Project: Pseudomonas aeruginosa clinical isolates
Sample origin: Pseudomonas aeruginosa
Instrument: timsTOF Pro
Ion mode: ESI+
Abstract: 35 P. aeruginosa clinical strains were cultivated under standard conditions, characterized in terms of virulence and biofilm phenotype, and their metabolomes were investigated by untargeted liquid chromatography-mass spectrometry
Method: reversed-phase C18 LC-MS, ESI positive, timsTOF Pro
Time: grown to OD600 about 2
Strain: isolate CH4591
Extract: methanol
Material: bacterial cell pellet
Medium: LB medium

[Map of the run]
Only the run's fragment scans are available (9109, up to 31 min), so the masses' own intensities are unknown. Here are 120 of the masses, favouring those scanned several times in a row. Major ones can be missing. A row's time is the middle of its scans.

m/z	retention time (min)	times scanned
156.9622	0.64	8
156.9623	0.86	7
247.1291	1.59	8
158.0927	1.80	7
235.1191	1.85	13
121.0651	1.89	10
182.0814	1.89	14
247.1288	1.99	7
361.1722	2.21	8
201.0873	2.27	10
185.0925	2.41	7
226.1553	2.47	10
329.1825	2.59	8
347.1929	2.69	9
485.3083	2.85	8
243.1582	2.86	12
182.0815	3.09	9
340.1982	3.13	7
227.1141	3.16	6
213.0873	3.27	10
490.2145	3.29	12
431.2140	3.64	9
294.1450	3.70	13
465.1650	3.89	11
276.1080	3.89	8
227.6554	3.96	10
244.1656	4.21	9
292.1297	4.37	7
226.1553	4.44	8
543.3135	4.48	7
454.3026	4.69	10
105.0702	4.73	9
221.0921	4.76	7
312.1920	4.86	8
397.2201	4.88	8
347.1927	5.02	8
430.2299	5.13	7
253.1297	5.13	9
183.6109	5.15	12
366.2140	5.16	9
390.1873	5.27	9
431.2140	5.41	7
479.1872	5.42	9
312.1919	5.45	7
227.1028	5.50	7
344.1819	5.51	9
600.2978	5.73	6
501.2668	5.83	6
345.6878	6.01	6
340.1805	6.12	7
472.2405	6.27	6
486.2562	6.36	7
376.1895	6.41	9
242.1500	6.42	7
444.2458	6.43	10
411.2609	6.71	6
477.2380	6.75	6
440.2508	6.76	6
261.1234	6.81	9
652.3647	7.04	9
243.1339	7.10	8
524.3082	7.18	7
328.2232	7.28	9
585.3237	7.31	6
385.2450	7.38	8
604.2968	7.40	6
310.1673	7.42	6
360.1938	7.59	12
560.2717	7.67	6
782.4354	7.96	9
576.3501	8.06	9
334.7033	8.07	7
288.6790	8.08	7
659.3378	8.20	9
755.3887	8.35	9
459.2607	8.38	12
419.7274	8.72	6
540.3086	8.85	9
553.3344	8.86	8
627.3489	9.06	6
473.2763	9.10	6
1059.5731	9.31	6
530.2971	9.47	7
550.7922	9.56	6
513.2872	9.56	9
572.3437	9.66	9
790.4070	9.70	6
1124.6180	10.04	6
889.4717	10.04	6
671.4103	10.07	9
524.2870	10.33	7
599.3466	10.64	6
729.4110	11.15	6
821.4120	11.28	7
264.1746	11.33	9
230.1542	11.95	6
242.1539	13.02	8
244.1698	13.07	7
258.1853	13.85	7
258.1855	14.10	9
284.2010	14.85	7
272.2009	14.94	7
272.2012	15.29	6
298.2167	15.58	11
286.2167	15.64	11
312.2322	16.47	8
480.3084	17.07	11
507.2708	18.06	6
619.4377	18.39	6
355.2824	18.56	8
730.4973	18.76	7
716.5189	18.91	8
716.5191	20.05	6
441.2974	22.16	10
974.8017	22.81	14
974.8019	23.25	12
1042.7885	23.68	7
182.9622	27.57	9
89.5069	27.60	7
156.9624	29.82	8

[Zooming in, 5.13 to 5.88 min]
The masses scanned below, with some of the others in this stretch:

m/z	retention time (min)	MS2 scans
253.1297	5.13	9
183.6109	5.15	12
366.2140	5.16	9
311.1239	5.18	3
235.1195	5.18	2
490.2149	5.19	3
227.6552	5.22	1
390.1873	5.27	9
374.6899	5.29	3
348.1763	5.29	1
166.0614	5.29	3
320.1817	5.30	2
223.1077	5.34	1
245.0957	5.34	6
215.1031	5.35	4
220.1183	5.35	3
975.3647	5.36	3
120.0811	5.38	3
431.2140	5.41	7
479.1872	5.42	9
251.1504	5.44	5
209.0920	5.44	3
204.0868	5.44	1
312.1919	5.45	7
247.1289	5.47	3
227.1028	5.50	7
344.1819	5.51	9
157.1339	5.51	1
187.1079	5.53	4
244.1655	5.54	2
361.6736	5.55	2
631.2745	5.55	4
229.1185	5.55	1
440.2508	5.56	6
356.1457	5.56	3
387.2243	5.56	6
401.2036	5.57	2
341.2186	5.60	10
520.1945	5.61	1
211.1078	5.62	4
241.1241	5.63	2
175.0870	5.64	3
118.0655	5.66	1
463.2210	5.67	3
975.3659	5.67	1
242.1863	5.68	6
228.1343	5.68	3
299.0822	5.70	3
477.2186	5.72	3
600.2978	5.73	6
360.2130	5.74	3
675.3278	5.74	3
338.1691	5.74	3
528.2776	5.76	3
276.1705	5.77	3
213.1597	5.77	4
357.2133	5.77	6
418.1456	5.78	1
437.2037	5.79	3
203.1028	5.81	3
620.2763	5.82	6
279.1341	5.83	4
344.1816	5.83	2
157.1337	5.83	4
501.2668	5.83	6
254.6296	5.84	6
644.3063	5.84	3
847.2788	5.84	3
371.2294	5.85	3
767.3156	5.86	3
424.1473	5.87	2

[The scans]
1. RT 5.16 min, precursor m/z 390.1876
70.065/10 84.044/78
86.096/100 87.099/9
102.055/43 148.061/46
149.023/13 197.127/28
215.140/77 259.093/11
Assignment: [M+H]+ of C16H27N3O8; a weak lead is Glu-Leu-Glu, CC(C)CC(NC(=O)C(N)CCC(=O)O)C(=O)NC(CCC(=O)O)C(=O)O or something close to it. Estimated probability 0.61.
Peak assignments: m/z 70.065 C4H8N+; m/z 84.044 C4H6NO+; m/z 86.096 C5H12N+; m/z 102.055 C4H8NO2+; m/z 148.061 C5H10NO4+; m/z 149.023 C8H5O3+; m/z 215.140 C10H19N2O3+; m/z 259.093 C10H15N2O6+

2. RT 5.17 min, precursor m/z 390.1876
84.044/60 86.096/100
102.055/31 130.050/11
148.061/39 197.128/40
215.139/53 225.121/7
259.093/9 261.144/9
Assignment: [M+H]+ of C16H27N3O8; a weak lead is Glu-Leu-Glu, CC(C)CC(NC(=O)C(N)CCC(=O)O)C(=O)NC(CCC(=O)O)C(=O)O or something close to it. Estimated probability 0.62. Class: Polypeptides.
Peak assignments: m/z 84.044 C4H6NO+; m/z 86.096 C5H12N+; m/z 102.055 C4H8NO2+; m/z 130.050 C5H8NO3+; m/z 148.061 C5H10NO4+; m/z 215.139 C10H19N2O3+; m/z 259.093 C10H15N2O6+; m/z 261.144 C11H21N2O5+

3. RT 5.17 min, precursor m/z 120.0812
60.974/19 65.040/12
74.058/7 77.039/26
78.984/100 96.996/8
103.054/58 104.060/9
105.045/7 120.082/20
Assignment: Best ion formula, uncertain: C8H10N+. A better scan would help confirm this. Much of the strong signal is not assigned to this ion.

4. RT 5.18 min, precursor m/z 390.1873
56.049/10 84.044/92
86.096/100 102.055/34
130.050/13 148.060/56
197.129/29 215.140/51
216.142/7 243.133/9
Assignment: [M+H]+ of C16H27N3O8; a weak lead is Glu-Leu-Glu, CC(C)CC(NC(=O)C(N)CCC(=O)O)C(=O)NC(CCC(=O)O)C(=O)O or something close to it. Estimated probability 0.62. Class: Polypeptides.
Peak assignments: m/z 56.049 C3H6N+; m/z 84.044 C4H6NO+; m/z 86.096 C5H12N+; m/z 102.055 C4H8NO2+; m/z 130.050 C5H8NO3+; m/z 148.060 C5H10NO4+; m/z 197.129 C10H17N2O2+; m/z 215.140 C10H19N2O3+

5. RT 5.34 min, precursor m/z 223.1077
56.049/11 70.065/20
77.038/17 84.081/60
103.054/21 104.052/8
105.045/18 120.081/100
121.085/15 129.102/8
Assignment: C11H15N2O3+; most likely C11H14N2O3 as [M+H]+. No structure assigned. Estimated probability 0.87.
Ranked candidates for C11H14N2O3 [M+H]+: 2-(methylcarbamoylamino)-3-phenylpropanoic acid, CNC(=O)NC(Cc1ccccc1)C(=O)O: 0.17; 2-acetamido-N-hydroxy-3-phenylpropanamide, CC(=O)NC(Cc1ccccc1)C(=O)NO: 0.06; Glycyl-phenylalanine, NCC(=O)NC(Cc1ccccc1)C(=O)O: 0.03; other: 0.74
Peak assignments: m/z 56.049 C3H6N+; m/z 70.065 C4H8N+; m/z 77.038 C6H5+; m/z 84.081 C5H10N+; m/z 103.054 C8H7+; m/z 105.045 C6H5N2+; m/z 120.081 C8H10N+

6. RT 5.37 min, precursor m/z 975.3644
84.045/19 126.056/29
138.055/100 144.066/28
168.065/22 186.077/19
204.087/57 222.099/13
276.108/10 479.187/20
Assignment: By mass alone: 144.066 C6H10NO3+, 138.055 C7H8NO2+, 84.045 C4H6NO+. Often a marker: 84.045 (glutamate or glutamine fragment); isomers are possible. No formula scored well. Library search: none.

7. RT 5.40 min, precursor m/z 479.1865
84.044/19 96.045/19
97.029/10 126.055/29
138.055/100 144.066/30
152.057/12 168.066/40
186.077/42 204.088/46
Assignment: The ion is C19H31N2O12+. Estimated probability 1.00.
Peak assignments: m/z 84.044 C4H6NO+; m/z 96.045 C5H6NO+; m/z 97.029 C5H5O2+; m/z 126.055 C6H8NO2+; m/z 138.055 C7H8NO2+; m/z 144.066 C6H10NO3+; m/z 168.066 C8H10NO3+; m/z 186.077 C8H12NO4+; m/z 204.088 C8H14NO5+

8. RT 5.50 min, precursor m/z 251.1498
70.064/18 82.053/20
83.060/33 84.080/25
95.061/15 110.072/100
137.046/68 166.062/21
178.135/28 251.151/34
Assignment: C12H19N4O2+; most likely C12H18N4O2 as [M+H]+. No structure assigned. Estimated probability 0.81.
Ranked candidates for C12H18N4O2 [M+H]+: Cyclo(histidyl-leucyl), CC(C)CC1NC(=O)C(Cc2cnc[nH]2)NC1=O: 0.38; CCC(C)C1NC(=O)C(Cc2cnc[nH]2)NC1=O (in silico): 0.03; other: 0.59
Peak assignments: m/z 70.064 C4H8N+; m/z 83.060 C4H7N2+; m/z 84.080 C5H10N+; m/z 95.061 C5H7N2+; m/z 110.072 C5H8N3+; m/z 137.046 C5H5N4O+; m/z 166.062 C7H8N3O2+ (loss of C5H11N); m/z 178.135 C10H16N3+ (loss of C2H3NO2); m/z 251.151 C12H19N4O2+ (precursor)

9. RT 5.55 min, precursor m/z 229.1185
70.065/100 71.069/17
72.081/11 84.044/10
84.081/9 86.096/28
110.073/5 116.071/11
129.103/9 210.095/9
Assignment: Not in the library, but it fragments like H-Pro-Val-OH (CC(C)C(NC(=O)C1CCCN1)C(=O)O) offset by +13.9793 = +O -H2. That gives C10H16N2O4 ([M+H]+). The formula is firmer than the structure.
Peak assignments: m/z 70.065 C4H8N+; m/z 72.081 C4H10N+; m/z 84.044 C4H6NO+; m/z 84.081 C5H10N+; m/z 86.096 C5H12N+; m/z 116.071 C5H10NO2+; m/z 129.103 C6H13N2O+

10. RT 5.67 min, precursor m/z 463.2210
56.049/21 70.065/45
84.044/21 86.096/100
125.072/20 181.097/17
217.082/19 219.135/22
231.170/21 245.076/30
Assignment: By mass alone: 125.072 C6H9N2O+, 86.096 C5H12N+, 70.065 C4H8N+, 56.049 C3H6N+. Often a marker: 86.096 (leucine or isoleucine immonium), 70.065 (proline immonium); isomers are possible. No formula scored well. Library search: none.

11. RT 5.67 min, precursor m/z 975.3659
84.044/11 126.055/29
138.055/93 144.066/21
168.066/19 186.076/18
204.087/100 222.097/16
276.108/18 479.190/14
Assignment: By mass alone: 168.066 C8H10NO3+, 144.066 C6H10NO3+, 138.055 C7H8NO2+, 126.055 C6H8NO2+. No formula scored well. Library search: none.

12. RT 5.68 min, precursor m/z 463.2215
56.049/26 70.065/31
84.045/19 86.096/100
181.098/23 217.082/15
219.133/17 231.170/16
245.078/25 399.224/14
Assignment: By mass alone: 86.096 C5H12N+, 84.045 C4H6NO+, 70.065 C4H8N+, 56.049 C3H6N+. Often a marker: 86.096 (leucine or isoleucine immonium), 84.045 (glutamate or glutamine fragment), 70.065 (proline immonium); isomers are possible. No formula scored well. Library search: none.

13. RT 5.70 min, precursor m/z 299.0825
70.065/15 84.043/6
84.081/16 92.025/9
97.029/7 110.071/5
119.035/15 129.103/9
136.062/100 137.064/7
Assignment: By mass alone: 119.035 C5H3N4+, 110.071 C5H8N3+, 97.029 C5H5O2+, 92.025 C4H2N3+, 84.081 C5H10N+, 70.065 C4H8N+. Often a marker: 84.081 (lysine or pipecolate immonium), 70.065 (proline immonium); isomers are possible. No formula scored well. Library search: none.

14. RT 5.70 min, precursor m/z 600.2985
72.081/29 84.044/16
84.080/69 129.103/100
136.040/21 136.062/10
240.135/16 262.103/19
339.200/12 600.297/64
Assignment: C25H42N7O10+; most likely C25H41N7O10 as [M+H]+. No structure assigned. Estimated probability 0.90. Class: Peptidomimetics.
Ranked candidates for C25H41N7O10 [M+H]+: CC(C)C(NC(=O)C(CCCCN)NC(=O)C1CCC(=O)N1)C(=O)NC(CC(N)=O)C(=O)NC(CCC(=O)O)C(=O)O (in silico): 0.18; other: 0.82
Peak assignments: m/z 72.081 C4H10N+; m/z 84.044 C4H6NO+; m/z 84.080 C5H10N+; m/z 129.103 C6H13N2O+; m/z 136.040 C7H6NO2+; m/z 240.135 C11H18N3O3+; m/z 600.297 C25H42N7O10+ (precursor)

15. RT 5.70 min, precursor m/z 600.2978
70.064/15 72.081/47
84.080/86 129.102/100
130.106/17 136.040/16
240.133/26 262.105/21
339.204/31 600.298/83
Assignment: C25H42N7O10+; most likely C25H41N7O10 as [M+H]+. No structure assigned. Estimated probability 0.90. Class: Peptidomimetics.
Ranked candidates for C25H41N7O10 [M+H]+: CC(C)C(NC(=O)C(CCCCN)NC(=O)C1CCC(=O)N1)C(=O)NC(CC(N)=O)C(=O)NC(CCC(=O)O)C(=O)O (in silico): 0.18; other: 0.82
Peak assignments: m/z 72.081 C4H10N+; m/z 84.080 C5H10N+; m/z 129.102 C6H13N2O+; m/z 136.040 C7H6NO2+; m/z 240.133 C9H16N6O2+•; m/z 339.204 C16H27N4O4+; m/z 600.298 C25H42N7O10+ (precursor)

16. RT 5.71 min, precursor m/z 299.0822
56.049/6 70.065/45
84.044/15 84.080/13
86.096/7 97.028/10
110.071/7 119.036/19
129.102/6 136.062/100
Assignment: By mass alone: 129.102 C6H13N2O+, 110.071 C5H8N3+, 84.080 C5H10N+, 84.044 C4H6NO+, 70.065 C4H8N+, 56.049 C3H6N+. Often a marker: 70.065 (proline immonium); isomers are possible. No formula scored well. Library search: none.

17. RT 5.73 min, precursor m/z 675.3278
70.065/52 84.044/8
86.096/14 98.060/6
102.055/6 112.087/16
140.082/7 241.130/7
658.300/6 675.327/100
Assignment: Losses from the precursor: NH3 to 658.300. By mass alone: 140.082 C6H10N3O+, 112.087 C5H10N3+, 102.055 C4H8NO2+, 86.096 C5H12N+, 84.044 C4H6NO+, 70.065 C4H8N+. Often a marker: 86.096 (leucine or isoleucine immonium), 70.065 (proline immonium); isomers are possible. No formula scored well. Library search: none.

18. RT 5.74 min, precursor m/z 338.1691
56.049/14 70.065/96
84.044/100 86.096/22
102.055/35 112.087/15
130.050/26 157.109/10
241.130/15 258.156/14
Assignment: Best ion formula, uncertain: C14H25N3NaO5+. Another ion of the same compound would help confirm this. Estimated probability 0.50.
Peak assignments: m/z 56.049 C3H6N+; m/z 70.065 C4H8N+; m/z 84.044 C4H6NO+; m/z 86.096 C5H12N+; m/z 102.055 C4H8NO2+; m/z 112.087 C5H10N3+; m/z 130.050 C5H8NO3+

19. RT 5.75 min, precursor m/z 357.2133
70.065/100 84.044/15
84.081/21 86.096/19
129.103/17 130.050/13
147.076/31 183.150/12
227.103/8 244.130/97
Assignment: C16H29N4O5+; most likely C16H28N4O5 as [M+H]+. No structure assigned. Estimated probability 0.99.
Ranked candidates for C16H28N4O5 [M+H]+: Leu-Pro-Gln, CC(C)CC(N)C(=O)N1CCCC1C(=O)NC(CCC(N)=O)C(=O)O: 0.24; Ile-Pro-Gln, CCC(C)C(N)C(=O)N1CCCC1C(=O)NC(CCC(N)=O)C(=O)O: 0.15; other: 0.61
Peak assignments: m/z 70.065 C4H8N+; m/z 84.044 C4H6NO+; m/z 84.081 C5H10N+; m/z 86.096 C5H12N+; m/z 129.103 C6H13N2O+; m/z 130.050 C5H8NO3+; m/z 147.076 C5H11N2O3+; m/z 183.150 C10H19N2O+; m/z 227.103 C10H15N2O4+; m/z 244.130 C10H18N3O4+

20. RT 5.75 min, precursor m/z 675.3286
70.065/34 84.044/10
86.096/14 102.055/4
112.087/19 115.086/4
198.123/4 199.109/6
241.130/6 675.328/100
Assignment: Best ion formula, uncertain: C27H47N8O12+. Estimated probability 0.56.
Peak assignments: m/z 70.065 C4H8N+; m/z 84.044 C4H6NO+; m/z 86.096 C5H12N+; m/z 102.055 C4H8NO2+; m/z 112.087 C5H10N3+; m/z 198.123 C9H16N3O2+; m/z 199.109 C9H15N2O3+; m/z 675.328 C27H47N8O12+ (precursor)

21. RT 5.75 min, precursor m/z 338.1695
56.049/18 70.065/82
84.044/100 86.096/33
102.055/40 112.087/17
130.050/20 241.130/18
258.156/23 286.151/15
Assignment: By mass alone: 130.050 C5H8NO3+, 112.087 C5H10N3+, 102.055 C4H8NO2+, 86.096 C5H12N+, 84.044 C4H6NO+, 70.065 C4H8N+. Often a marker: 86.096 (leucine or isoleucine immonium), 84.044 (glutamate or glutamine fragment), 70.065 (proline immonium); isomers are possible. No formula scored well. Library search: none.

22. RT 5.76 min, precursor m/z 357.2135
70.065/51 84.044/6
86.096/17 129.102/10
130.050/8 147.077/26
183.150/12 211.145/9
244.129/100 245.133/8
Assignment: [M+H]+ of C16H28N4O5; a weak lead is Ile-Pro-Gln, CCC(C)C(N)C(=O)N1CCCC1C(=O)NC(CCC(N)=O)C(=O)O or something close to it. Estimated probability 0.53.
Ranked candidates for C16H28N4O5 [M+H]+: Ile-Pro-Gln, CCC(C)C(N)C(=O)N1CCCC1C(=O)NC(CCC(N)=O)C(=O)O: 0.38; Leu-Pro-Gln, CC(C)CC(N)C(=O)N1CCCC1C(=O)NC(CCC(N)=O)C(=O)O: 0.20; other: 0.42
Peak assignments: m/z 70.065 C4H8N+; m/z 84.044 C4H6NO+; m/z 86.096 C5H12N+; m/z 129.102 C6H13N2O+; m/z 130.050 C5H8NO3+; m/z 147.077 C5H11N2O3+; m/z 183.150 C10H19N2O+; m/z 211.145 C11H19N2O2+; m/z 244.129 C10H18N3O4+

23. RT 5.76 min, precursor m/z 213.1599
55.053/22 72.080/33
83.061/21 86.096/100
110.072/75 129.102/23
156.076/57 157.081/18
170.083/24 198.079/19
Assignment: Best ion formula, uncertain: C11H21N2O2+. A better scan would help confirm this. Estimated probability 0.81.
Peak assignments: m/z 55.053 C4H7+; m/z 72.080 C4H10N+; m/z 83.061 C4H7N2+; m/z 86.096 C5H12N+; m/z 129.102 C6H13N2O+ (loss of C5H8O)

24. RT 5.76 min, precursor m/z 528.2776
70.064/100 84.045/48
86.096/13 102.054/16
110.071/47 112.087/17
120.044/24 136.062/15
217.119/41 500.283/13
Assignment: Losses from the precursor: CO to 500.283. By mass alone: 136.062 C5H6N5+, 112.087 C5H10N3+, 110.071 C5H8N3+, 86.096 C5H12N+, 84.045 C4H6NO+. Often a marker: 110.071 (histidine immonium), 84.045 (glutamate or glutamine fragment); isomers are possible. No formula scored well. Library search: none.

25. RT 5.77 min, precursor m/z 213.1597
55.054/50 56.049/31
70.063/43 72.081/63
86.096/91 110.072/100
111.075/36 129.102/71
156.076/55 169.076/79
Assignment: Best ion formula, uncertain: C11H21N2O2+.

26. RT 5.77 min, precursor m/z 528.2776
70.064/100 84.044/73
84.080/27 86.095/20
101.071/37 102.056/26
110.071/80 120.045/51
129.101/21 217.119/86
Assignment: By mass alone: 110.071 C5H8N3+, 102.056 C4H8NO2+, 101.071 C4H9N2O+, 84.080 C5H10N+, 84.044 C4H6NO+. Often a marker: 110.071 (histidine immonium), 84.080 (lysine or pipecolate immonium), 84.044 (glutamate or glutamine fragment); isomers are possible. No formula scored well. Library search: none.

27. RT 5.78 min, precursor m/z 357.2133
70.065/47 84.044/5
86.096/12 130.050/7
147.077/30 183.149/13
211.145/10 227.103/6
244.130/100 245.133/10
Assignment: [M+H]+ of C16H28N4O5; a weak lead is Ile-Pro-Gln, CCC(C)C(N)C(=O)N1CCCC1C(=O)NC(CCC(N)=O)C(=O)O or something close to it. Estimated probability 0.53.
Ranked candidates for C16H28N4O5 [M+H]+: Ile-Pro-Gln, CCC(C)C(N)C(=O)N1CCCC1C(=O)NC(CCC(N)=O)C(=O)O: 0.38; Leu-Pro-Gln, CC(C)CC(N)C(=O)N1CCCC1C(=O)NC(CCC(N)=O)C(=O)O: 0.20; other: 0.42
Peak assignments: m/z 70.065 C4H8N+; m/z 84.044 C4H6NO+; m/z 86.096 C5H12N+; m/z 130.050 C5H8NO3+; m/z 147.077 C5H11N2O3+; m/z 183.149 C10H19N2O+; m/z 211.145 C11H19N2O2+; m/z 227.103 C10H15N2O4+; m/z 244.130 C10H18N3O4+

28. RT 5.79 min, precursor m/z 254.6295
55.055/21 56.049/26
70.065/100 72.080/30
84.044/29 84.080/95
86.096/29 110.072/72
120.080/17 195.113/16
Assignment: No formula scored well. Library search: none.

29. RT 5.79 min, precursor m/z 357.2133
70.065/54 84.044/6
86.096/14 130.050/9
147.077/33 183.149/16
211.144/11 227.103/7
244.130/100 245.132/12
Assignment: [M+H]+ of C16H28N4O5; a weak lead is Ile-Pro-Gln, CCC(C)C(N)C(=O)N1CCCC1C(=O)NC(CCC(N)=O)C(=O)O or something close to it. Estimated probability 0.53.
Ranked candidates for C16H28N4O5 [M+H]+: Ile-Pro-Gln, CCC(C)C(N)C(=O)N1CCCC1C(=O)NC(CCC(N)=O)C(=O)O: 0.38; Leu-Pro-Gln, CC(C)CC(N)C(=O)N1CCCC1C(=O)NC(CCC(N)=O)C(=O)O: 0.20; other: 0.42
Peak assignments: m/z 70.065 C4H8N+; m/z 84.044 C4H6NO+; m/z 86.096 C5H12N+; m/z 130.050 C5H8NO3+; m/z 147.077 C5H11N2O3+; m/z 183.149 C10H19N2O+; m/z 211.144 C11H19N2O2+; m/z 227.103 C10H15N2O4+; m/z 244.130 C10H18N3O4+

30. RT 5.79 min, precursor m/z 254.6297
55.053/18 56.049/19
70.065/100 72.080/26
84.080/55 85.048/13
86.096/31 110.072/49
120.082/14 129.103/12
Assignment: No formula scored well. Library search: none.

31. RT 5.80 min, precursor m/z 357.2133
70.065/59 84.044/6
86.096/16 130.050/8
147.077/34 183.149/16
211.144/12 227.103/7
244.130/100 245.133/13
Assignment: [M+H]+ of C16H28N4O5; a weak lead is Ile-Pro-Gln, CCC(C)C(N)C(=O)N1CCCC1C(=O)NC(CCC(N)=O)C(=O)O or something close to it. Estimated probability 0.53.
Ranked candidates for C16H28N4O5 [M+H]+: Ile-Pro-Gln, CCC(C)C(N)C(=O)N1CCCC1C(=O)NC(CCC(N)=O)C(=O)O: 0.38; Leu-Pro-Gln, CC(C)CC(N)C(=O)N1CCCC1C(=O)NC(CCC(N)=O)C(=O)O: 0.20; other: 0.42
Peak assignments: m/z 70.065 C4H8N+; m/z 84.044 C4H6NO+; m/z 86.096 C5H12N+; m/z 130.050 C5H8NO3+; m/z 147.077 C5H11N2O3+; m/z 183.149 C10H19N2O+; m/z 211.144 C11H19N2O2+; m/z 227.103 C10H15N2O4+; m/z 244.130 C10H18N3O4+

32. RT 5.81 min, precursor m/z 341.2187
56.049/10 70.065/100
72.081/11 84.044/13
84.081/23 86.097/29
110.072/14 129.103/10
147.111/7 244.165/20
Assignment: [M+H]+ of C16H28N4O4; probably prolylprolyllysine, NCCCCC(NC(=O)C1CCCN1C(=O)C1CCCN1)C(=O)O or a near isomer. Estimated probability 0.75. Class: Polypeptides.
Ranked candidates for C16H28N4O4 [M+H]+: prolylprolyllysine, NCCCCC(NC(=O)C1CCCN1C(=O)C1CCCN1)C(=O)O: 0.30; other: 0.70
Peak assignments: m/z 56.049 C3H6N+; m/z 70.065 C4H8N+; m/z 72.081 C4H10N+; m/z 84.044 C4H6NO+; m/z 84.081 C5H10N+; m/z 86.097 C5H12N+; m/z 110.072 C5H8N3+; m/z 129.103 C6H13N2O+; m/z 244.165 C11H22N3O3+ (loss of C5H7NO)

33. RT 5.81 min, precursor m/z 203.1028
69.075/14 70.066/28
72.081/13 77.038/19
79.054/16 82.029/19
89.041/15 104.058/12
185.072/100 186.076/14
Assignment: Best ion formula, uncertain: C8H15N2O4+. A better scan would help confirm this.

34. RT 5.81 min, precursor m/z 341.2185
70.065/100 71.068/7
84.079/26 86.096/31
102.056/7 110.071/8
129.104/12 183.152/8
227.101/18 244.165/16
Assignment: [M+H]+ of C16H28N4O4; probably prolylprolyllysine, NCCCCC(NC(=O)C1CCCN1C(=O)C1CCCN1)C(=O)O or a near isomer. Estimated probability 0.75.
Ranked candidates for C16H28N4O4 [M+H]+: prolylprolyllysine, NCCCCC(NC(=O)C1CCCN1C(=O)C1CCCN1)C(=O)O: 0.30; other: 0.70
Peak assignments: m/z 70.065 C4H8N+; m/z 86.096 C5H12N+; m/z 110.071 C5H8N3+; m/z 244.165 C11H22N3O3+ (loss of C5H7NO)

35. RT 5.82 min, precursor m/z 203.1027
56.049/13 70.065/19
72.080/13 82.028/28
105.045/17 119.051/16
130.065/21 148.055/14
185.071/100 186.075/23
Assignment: Best ion formula, uncertain: C8H15N2O4+. Much of the strong signal is not assigned to this ion.

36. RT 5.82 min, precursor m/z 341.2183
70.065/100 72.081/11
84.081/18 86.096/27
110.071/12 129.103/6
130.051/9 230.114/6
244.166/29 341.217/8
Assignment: [M+H]+ of C16H28N4O4; a weak lead is prolylprolyllysine, NCCCCC(NC(=O)C1CCCN1C(=O)C1CCCN1)C(=O)O or something close to it. Estimated probability 0.67. Class: Polypeptides.
Peak assignments: m/z 70.065 C4H8N+; m/z 72.081 C4H10N+; m/z 84.081 C5H10N+; m/z 86.096 C5H12N+; m/z 110.071 C5H8N3+; m/z 129.103 C6H13N2O+; m/z 130.051 C5H8NO3+; m/z 230.114 C9H16N3O4+; m/z 244.166 C11H22N3O3+ (loss of C5H7NO); m/z 341.217 C16H29N4O4+ (precursor)

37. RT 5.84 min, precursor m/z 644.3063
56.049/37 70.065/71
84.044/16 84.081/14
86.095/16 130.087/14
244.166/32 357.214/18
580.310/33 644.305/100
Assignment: Best ion formula, uncertain: C27H46N7O9S+. Estimated probability 0.51.
Peak assignments: m/z 56.049 C3H6N+; m/z 70.065 C4H8N+; m/z 84.044 C4H6NO+; m/z 84.081 C5H10N+; m/z 130.087 C6H12NO2+; m/z 244.166 C11H22N3O3+; m/z 580.310 C26H42N7O8+ (loss of CH4OS); m/z 644.305 C27H46N7O9S+ (precursor)

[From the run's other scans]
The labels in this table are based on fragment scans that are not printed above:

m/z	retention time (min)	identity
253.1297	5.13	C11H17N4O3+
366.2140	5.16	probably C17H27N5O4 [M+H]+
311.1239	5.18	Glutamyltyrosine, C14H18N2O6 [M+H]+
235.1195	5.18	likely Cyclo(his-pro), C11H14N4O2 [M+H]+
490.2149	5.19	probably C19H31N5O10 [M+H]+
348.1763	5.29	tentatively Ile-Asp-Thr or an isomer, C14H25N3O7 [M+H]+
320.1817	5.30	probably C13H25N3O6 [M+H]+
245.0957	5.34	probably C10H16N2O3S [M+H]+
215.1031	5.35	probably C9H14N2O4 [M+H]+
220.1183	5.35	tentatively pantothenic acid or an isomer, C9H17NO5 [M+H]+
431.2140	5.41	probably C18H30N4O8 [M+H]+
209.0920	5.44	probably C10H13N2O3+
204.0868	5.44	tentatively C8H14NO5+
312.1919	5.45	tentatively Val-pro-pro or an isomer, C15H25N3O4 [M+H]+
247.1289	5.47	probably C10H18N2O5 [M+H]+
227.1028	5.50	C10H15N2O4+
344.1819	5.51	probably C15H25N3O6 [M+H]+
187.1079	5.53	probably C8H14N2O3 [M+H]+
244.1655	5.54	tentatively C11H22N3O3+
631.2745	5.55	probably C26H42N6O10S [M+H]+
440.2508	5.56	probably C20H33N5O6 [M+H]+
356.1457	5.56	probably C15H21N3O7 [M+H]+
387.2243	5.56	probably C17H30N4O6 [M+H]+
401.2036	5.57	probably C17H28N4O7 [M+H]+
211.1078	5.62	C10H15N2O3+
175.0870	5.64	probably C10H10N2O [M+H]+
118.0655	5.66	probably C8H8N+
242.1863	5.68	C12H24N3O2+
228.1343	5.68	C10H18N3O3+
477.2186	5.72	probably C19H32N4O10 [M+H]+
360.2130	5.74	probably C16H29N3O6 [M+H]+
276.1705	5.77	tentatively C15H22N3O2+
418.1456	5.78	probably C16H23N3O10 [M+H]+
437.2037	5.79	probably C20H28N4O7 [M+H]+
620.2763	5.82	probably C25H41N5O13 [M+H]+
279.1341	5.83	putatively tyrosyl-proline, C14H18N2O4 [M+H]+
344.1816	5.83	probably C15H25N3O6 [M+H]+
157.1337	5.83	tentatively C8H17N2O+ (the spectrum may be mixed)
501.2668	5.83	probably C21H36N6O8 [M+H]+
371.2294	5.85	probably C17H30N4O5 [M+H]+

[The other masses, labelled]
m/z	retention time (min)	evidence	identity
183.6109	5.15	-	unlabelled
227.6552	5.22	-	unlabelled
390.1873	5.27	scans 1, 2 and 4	tentatively Glu-Leu-Glu or an isomer, C16H27N3O8 [M+H]+
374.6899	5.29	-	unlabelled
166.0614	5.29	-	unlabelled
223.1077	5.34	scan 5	probably C11H14N2O3 [M+H]+
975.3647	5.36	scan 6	unlabelled
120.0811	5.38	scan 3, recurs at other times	tentatively C8H10N+ (the spectrum may be mixed) (perhaps background, or a peak's tail)
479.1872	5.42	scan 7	C19H31N2O12+
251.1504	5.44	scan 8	probably C12H18N4O2 [M+H]+
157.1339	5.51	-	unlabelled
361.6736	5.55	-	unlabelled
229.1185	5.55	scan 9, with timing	probably [M+H-H2O]+ of the molecule that gives 247.1289 (C10H18N2O5)
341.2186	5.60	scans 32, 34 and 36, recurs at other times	likely prolylprolyllysine or an isomer, C16H28N4O4 [M+H]+ (perhaps background, or a peak's tail)
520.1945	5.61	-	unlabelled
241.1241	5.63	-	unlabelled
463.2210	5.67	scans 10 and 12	unlabelled
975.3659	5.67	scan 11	unlabelled
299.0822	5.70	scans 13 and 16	unlabelled
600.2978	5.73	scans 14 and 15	probably C25H41N7O10 [M+H]+
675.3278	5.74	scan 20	tentatively C27H47N8O12+
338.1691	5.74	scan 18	tentatively C14H25N3NaO5+
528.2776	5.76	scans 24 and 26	unlabelled
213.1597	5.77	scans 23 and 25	tentatively C11H21N2O2+
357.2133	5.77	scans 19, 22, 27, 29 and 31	tentatively Ile-Pro-Gln or an isomer, C16H28N4O5 [M+H]+
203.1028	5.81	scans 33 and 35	tentatively C8H15N2O4+
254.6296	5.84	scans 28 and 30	unlabelled
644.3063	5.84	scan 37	tentatively C27H46N7O9S+
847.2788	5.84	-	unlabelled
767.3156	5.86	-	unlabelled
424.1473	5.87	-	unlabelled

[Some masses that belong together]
- At 5.47 min, 2 masses probably come from one molecule, C10H18N2O5: 247.1289 [M+H]+ and 229.1185 [M+H-H2O]+.